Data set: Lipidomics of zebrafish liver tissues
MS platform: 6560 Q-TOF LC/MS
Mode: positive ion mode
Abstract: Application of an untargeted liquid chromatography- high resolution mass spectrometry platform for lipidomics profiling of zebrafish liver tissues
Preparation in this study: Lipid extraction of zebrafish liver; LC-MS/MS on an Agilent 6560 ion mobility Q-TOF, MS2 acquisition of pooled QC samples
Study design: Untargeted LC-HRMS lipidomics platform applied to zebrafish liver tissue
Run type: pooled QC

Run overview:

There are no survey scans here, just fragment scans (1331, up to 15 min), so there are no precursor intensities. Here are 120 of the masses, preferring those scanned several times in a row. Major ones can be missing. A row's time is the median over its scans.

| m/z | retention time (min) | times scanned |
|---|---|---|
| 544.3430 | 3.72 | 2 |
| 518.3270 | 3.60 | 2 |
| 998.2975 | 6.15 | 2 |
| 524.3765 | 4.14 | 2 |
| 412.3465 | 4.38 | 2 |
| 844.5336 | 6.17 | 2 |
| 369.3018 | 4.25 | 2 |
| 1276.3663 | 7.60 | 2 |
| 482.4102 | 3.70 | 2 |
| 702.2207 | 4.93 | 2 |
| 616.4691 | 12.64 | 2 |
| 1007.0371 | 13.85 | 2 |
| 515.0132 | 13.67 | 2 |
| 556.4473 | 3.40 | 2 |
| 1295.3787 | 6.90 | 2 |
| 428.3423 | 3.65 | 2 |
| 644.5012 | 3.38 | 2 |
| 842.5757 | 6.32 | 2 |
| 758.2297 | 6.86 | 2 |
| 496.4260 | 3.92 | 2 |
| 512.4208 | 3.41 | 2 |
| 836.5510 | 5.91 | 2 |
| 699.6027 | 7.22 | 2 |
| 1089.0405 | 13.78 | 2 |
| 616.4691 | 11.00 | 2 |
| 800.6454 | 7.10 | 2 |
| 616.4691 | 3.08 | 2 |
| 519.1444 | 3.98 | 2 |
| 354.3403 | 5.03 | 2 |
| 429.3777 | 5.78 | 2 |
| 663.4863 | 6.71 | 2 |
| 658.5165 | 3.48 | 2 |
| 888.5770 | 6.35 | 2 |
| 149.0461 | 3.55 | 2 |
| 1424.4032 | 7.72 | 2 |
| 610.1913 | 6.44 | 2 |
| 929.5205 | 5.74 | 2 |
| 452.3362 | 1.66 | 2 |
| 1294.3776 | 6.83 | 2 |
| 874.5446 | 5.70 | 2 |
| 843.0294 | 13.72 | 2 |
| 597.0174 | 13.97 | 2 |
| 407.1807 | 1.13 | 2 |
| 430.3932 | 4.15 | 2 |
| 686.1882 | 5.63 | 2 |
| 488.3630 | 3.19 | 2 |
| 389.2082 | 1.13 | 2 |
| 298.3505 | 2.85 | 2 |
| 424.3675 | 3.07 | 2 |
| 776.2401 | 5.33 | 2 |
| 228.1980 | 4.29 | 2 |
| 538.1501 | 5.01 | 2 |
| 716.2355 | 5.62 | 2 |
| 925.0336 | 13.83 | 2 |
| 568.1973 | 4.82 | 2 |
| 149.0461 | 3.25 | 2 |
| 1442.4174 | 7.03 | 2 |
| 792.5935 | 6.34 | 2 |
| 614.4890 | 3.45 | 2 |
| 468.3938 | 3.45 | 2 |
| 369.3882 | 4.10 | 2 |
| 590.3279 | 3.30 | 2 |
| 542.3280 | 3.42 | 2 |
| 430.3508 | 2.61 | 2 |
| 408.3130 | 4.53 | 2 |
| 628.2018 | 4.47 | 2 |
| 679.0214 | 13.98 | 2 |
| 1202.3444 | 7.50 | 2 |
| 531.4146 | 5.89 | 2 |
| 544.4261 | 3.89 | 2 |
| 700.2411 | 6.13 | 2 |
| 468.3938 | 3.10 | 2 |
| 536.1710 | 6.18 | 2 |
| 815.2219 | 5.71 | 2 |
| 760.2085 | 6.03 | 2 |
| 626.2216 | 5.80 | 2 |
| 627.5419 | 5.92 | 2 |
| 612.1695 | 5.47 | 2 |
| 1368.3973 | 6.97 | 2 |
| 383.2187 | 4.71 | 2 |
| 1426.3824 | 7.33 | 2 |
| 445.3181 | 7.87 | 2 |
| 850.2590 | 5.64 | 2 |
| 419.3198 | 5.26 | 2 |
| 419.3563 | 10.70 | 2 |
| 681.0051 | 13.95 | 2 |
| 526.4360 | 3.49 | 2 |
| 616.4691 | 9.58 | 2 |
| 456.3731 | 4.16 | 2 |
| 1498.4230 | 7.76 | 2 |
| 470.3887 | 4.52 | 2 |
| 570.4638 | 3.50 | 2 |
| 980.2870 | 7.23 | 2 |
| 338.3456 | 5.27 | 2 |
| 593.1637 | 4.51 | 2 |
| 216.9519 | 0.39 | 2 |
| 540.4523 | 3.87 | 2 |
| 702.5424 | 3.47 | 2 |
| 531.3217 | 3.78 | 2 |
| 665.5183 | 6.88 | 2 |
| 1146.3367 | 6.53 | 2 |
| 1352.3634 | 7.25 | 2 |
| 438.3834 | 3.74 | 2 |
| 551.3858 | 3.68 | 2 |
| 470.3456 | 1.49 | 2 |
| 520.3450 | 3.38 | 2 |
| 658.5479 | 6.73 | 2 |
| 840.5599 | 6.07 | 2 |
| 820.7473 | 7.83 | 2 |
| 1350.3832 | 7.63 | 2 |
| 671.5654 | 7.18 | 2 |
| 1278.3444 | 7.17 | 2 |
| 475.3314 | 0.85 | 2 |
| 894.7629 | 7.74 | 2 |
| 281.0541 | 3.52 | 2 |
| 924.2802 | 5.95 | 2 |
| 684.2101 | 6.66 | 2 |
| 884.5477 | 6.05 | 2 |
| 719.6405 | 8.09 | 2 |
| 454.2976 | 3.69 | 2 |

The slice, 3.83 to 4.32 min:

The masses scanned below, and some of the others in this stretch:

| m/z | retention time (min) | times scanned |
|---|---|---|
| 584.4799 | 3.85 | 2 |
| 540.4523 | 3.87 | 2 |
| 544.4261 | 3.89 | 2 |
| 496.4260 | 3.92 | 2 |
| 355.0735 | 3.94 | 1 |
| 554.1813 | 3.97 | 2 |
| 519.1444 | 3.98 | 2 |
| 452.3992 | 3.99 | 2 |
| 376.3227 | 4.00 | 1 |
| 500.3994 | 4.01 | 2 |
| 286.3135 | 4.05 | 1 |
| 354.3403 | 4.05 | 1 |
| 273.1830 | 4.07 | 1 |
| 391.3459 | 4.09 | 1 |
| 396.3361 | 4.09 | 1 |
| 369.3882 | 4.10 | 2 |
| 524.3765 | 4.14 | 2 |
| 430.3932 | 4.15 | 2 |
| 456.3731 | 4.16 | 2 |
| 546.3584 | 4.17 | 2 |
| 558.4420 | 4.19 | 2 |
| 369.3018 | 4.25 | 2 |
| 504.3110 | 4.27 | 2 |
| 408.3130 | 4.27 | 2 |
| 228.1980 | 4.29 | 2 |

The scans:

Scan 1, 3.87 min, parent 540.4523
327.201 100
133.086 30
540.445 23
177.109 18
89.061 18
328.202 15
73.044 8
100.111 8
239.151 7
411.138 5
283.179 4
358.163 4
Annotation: Ion C28H62NO8+, likely [M+NH4]+ of C28H58O8; structure open. A better scan would help confirm this.
Candidates for C28H58O8 [M+NH4]+, with the chance of each: CCCCCCCCCCCCCCOCCOCCOCCOCCOCCOCCOCCO 0.19; CCCCCCCCCCCCC(C)OCCOCCOCCOCCOCCOCCOCCO (in silico) 0.04; none of these 0.77
Peak assignments: 540.445 = C28H62NO8+ (precursor); 327.201 = C14H31O8+

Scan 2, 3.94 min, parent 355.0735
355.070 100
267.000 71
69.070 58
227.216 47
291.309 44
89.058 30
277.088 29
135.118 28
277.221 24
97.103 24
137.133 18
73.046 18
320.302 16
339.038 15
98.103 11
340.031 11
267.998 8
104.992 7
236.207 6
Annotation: Small ions: 135.118 C10H15+, 69.070 C5H9+.

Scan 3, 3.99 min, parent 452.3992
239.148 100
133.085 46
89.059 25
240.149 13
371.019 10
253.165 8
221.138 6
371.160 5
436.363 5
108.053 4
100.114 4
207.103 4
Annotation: Tentatively CCCCCCCCCCCCCCOCCOCCOCCOCCOCCO or a related isomer (C24H50O6, [M+NH4]+).
Candidates for C24H50O6 [M+NH4]+, with the chance of each: CCCCCCCCCCCCCCOCCOCCOCCOCCOCCO 0.32; none of these 0.68
Peak assignments: 436.363 = C23H50NO6+ (CH4 lost); 253.165 = C11H25O6+ (C13H29N lost); 239.148 = C10H23O6+

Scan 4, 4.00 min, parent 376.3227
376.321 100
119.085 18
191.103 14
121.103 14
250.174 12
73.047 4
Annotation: The ion is C22H43NNaO2+. Another ion of the same compound would help confirm this.

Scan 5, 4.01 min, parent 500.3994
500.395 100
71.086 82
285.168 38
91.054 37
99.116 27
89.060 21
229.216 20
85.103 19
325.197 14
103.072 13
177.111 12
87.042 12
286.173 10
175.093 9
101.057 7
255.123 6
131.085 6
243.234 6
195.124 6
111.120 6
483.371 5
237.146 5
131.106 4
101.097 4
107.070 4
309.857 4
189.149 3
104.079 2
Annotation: Ranked ion formulas (unconfirmed): C28H54NO6+, score 0.59. If C28H54NO6+: peaks explained: 285.168 C15H25O5+, 255.123 C13H19O5+, 229.216 C14H29O2+, 131.106 C7H15O2+, 131.085 C10H11+, 107.070 C4H11O3+, 101.097 C6H13O+, 91.054 C7H7+, 71.086 C5H11+.

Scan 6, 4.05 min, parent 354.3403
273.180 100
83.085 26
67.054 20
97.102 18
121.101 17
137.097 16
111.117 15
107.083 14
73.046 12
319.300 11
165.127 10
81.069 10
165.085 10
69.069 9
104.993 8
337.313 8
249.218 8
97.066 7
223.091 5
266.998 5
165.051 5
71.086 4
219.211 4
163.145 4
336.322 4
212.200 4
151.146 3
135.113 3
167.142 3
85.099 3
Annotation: The ion is C22H44NO2+.

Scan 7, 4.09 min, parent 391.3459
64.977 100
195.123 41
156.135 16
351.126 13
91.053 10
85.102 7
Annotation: The ion is C22H47O5+. A better scan would help confirm this.

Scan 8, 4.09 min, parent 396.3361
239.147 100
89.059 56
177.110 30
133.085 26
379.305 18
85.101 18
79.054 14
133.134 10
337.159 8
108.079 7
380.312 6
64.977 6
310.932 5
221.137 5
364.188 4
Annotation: Ion C20H46NO6+, likely [M+NH4]+ of C20H42O6; structure open. Likely class: Organooxygen compounds. A better scan would help confirm this.
Candidates for C20H42O6 [M+NH4]+, with the chance of each: 2-[2-[2-[2-(2-decoxyethoxy)ethoxy]ethoxy]ethoxy]ethanol, CCCCCCCCCCOCCOCCOCCOCCOCCO 0.12; CCCCCCCCC(C)OCCOCCOCCOCCOCCO 0.12; CCCCCCC(C)CCOCCOCCOCCOCCOCCO 0.04; CCCCCCCC(CC)OCCOCCOCCOCCOCCO 0.03; none of these 0.69
Peak assignments: 379.305 = C20H43O6+ (NH3 lost); 239.147 = C10H23O6+ (C10H23N lost); 89.059 = C4H9O2+; 85.101 = C6H13+; 79.054 = C6H7+

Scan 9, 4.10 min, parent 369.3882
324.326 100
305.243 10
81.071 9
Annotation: Ion C23H49N2O+, likely [M+H]+ of C23H48N2O; structure open.
Peak assignments: 324.326 = C21H42NO+ (C2H7N lost)

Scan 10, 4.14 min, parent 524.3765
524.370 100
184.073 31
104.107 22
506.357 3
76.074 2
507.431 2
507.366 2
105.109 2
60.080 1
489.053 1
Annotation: Level 3: LPC 18:0 | C26H54NO7P | [M+H]+. Branching and the place of the chain on the backbone are not determined.
Peak assignments: 524.370 = C26H55NO7P+ (precursor); 506.357 = C26H53NO6P+ (H2O lost); 184.073 = C5H15NO4P+; 104.107 = C5H14NO+; 60.080 = C3H10N+

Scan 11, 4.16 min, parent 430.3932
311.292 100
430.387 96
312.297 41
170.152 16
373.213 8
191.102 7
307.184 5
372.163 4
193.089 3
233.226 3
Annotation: Tentative composition C25H52NO4+. A better scan would help confirm this.
Peak assignments: 430.387 = C25H52NO4+ (precursor); 311.292 = C20H39O2+ (C5H13NO2 lost)

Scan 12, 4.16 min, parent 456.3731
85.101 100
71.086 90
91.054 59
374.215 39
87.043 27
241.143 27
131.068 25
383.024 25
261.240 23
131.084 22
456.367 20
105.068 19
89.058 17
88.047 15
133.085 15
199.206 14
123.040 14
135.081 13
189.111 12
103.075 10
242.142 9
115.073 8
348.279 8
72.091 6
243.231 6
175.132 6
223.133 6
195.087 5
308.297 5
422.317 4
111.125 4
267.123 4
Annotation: Tentative composition C26H50NO5+. A better scan would help confirm this.
Peak assignments: 456.367 = C26H50NO5+ (precursor); 243.231 = C15H31O2+; 241.143 = C13H21O4+; 223.133 = C13H19O3+; 199.206 = C13H27O+; 189.111 = C9H17O4+; 175.132 = C9H19O3+; 135.081 = C9H11O+; 103.075 = C5H11O2+; 91.054 = C7H7+; 87.043 = C4H7O2+; 85.101 = C6H13+; 71.086 = C5H11+

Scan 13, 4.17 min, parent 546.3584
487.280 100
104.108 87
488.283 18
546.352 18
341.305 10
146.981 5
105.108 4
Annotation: Appears at about the same time as scan 10, and the two masses fit one molecule, C26H54NO7P, as [M+H]+ there and [M+Na]+ here. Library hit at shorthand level: LPC 18:0 | C26H54NO7P | [M+Na]+. The spectrum gives chain length, not branching or attachment site.
Peak assignments: 546.352 = C26H54NNaO7P+ (precursor); 487.280 = C23H45NaO7P+ (C3H9N lost); 341.305 = C21H41O3+; 146.981 = C2H5NaO4P+; 104.108 = C5H14NO+

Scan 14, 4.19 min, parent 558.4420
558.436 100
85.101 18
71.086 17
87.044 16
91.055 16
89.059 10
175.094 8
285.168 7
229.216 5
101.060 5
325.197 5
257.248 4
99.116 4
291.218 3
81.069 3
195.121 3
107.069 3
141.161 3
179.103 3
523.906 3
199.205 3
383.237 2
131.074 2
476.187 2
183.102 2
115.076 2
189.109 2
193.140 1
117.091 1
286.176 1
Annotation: Small ions: 117.091 C6H13O2+, 115.076 C6H11O2+, 91.055 C7H7+, 89.059 C4H9O2+, 87.044 C4H7O2+, 85.101 C6H13+, 81.069 C6H9+, 71.086 C5H11+. Possible markers: 91.055 (benzyl or tropylium), 89.059 (polyethylene glycol unit).

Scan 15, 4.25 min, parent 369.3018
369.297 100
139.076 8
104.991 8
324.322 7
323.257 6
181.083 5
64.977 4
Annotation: Tentative composition C20H42NaO4+. Another ion of the same compound would help confirm this.

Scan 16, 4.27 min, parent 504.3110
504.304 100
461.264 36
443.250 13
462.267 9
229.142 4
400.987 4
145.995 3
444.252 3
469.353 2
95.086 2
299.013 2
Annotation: A weak lead: LPE 18:0, C23H48NO7P, [M+Na]+. A better scan would help confirm this.
Peak assignments: 504.304 = C23H48NNaO7P+ (precursor); 461.264 = C21H43NaO7P+ (C2H5N lost); 443.250 = C21H41NaO6P+ (C2H7NO lost); 229.142 = C10H22NaO4+; 95.086 = C7H11+

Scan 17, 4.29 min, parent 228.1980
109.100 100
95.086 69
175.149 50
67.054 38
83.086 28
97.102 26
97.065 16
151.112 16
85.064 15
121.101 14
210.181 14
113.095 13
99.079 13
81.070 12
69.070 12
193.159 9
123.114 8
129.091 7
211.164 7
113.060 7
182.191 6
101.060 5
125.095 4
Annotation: The ion is C13H26NO2+.
Peak assignments: 193.159 = C13H21O+ (H2O + NH3 lost); 182.191 = C12H24N+ (CH2O2 lost); 175.149 = C13H19+ (2 H2O + NH3 lost); 151.112 = C10H15O+; 129.091 = C7H13O2+ (C6H13N lost); 121.101 = C9H13+; 113.060 = C6H9O2+ (C7H17N lost); 109.100 = C8H13+ (C5H13NO2 lost); 101.060 = C5H9O2+ (C8H17N lost); 99.079 = C6H11O+ (C7H15NO lost); 97.102 = C7H13+ (C6H13NO2 lost); 97.065 = C6H9O+ (C7H17NO lost); 95.086 = C7H11+ (C6H15NO2 lost); 85.064 = C5H9O+ (C8H17NO lost); 83.086 = C6H11+ (C7H15NO2 lost); 81.070 = C6H9+ (C7H17NO2 lost); 69.070 = C5H9+ (C8H17NO2 lost); 67.054 = C5H7+ (C8H19NO2 lost)

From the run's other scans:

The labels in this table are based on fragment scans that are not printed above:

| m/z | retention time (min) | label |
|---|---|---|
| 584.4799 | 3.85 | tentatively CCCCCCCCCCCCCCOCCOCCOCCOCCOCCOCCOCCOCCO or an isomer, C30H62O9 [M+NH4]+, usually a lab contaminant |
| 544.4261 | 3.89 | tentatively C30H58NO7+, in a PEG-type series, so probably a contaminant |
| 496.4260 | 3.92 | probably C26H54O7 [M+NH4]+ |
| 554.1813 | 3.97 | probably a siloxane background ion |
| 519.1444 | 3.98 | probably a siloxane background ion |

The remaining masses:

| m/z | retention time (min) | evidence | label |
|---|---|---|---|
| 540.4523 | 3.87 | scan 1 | probably C28H58O8 [M+NH4]+ |
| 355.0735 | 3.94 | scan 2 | unlabelled |
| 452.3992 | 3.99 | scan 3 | tentatively CCCCCCCCCCCCCCOCCOCCOCCOCCOCCO or an isomer, C24H50O6 [M+NH4]+, usually a lab contaminant |
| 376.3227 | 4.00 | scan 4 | probably C22H43NNaO2+ |
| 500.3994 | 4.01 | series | probably an ethoxylated polymer, one of a series 44.026 Da apart in neutral mass |
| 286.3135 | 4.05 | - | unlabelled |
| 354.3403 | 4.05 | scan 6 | probably C22H44NO2+ |
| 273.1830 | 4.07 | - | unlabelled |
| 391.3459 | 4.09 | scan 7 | probably C22H47O5+ |
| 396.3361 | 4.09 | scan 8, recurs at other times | probably C20H42O6 [M+NH4]+ (perhaps background, or a peak's tail) |
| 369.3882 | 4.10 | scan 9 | probably C23H48N2O [M+H]+ |
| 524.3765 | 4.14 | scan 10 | LPC 18:0, C26H54NO7P [M+H]+ |
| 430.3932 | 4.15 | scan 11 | tentatively C25H52NO4+ |
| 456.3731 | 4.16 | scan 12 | tentatively C26H50NO5+, in a PEG-type series, so probably a contaminant |
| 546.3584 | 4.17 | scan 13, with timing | probably [M+Na]+ of the molecule that gives 524.3765 (LPC 18:0) |
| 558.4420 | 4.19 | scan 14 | unlabelled |
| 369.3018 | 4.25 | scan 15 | tentatively C20H42NaO4+ |
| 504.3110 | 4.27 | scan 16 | tentatively LPE 18:0, C23H48NO7P [M+Na]+ |
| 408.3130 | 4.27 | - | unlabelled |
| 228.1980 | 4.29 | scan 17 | C13H26NO2+ |

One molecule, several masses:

- At 4.14 min, 2 masses probably come from one molecule, LPC 18:0 (C26H54NO7P): 524.3765 [M+H]+ and 546.3584 [M+Na]+.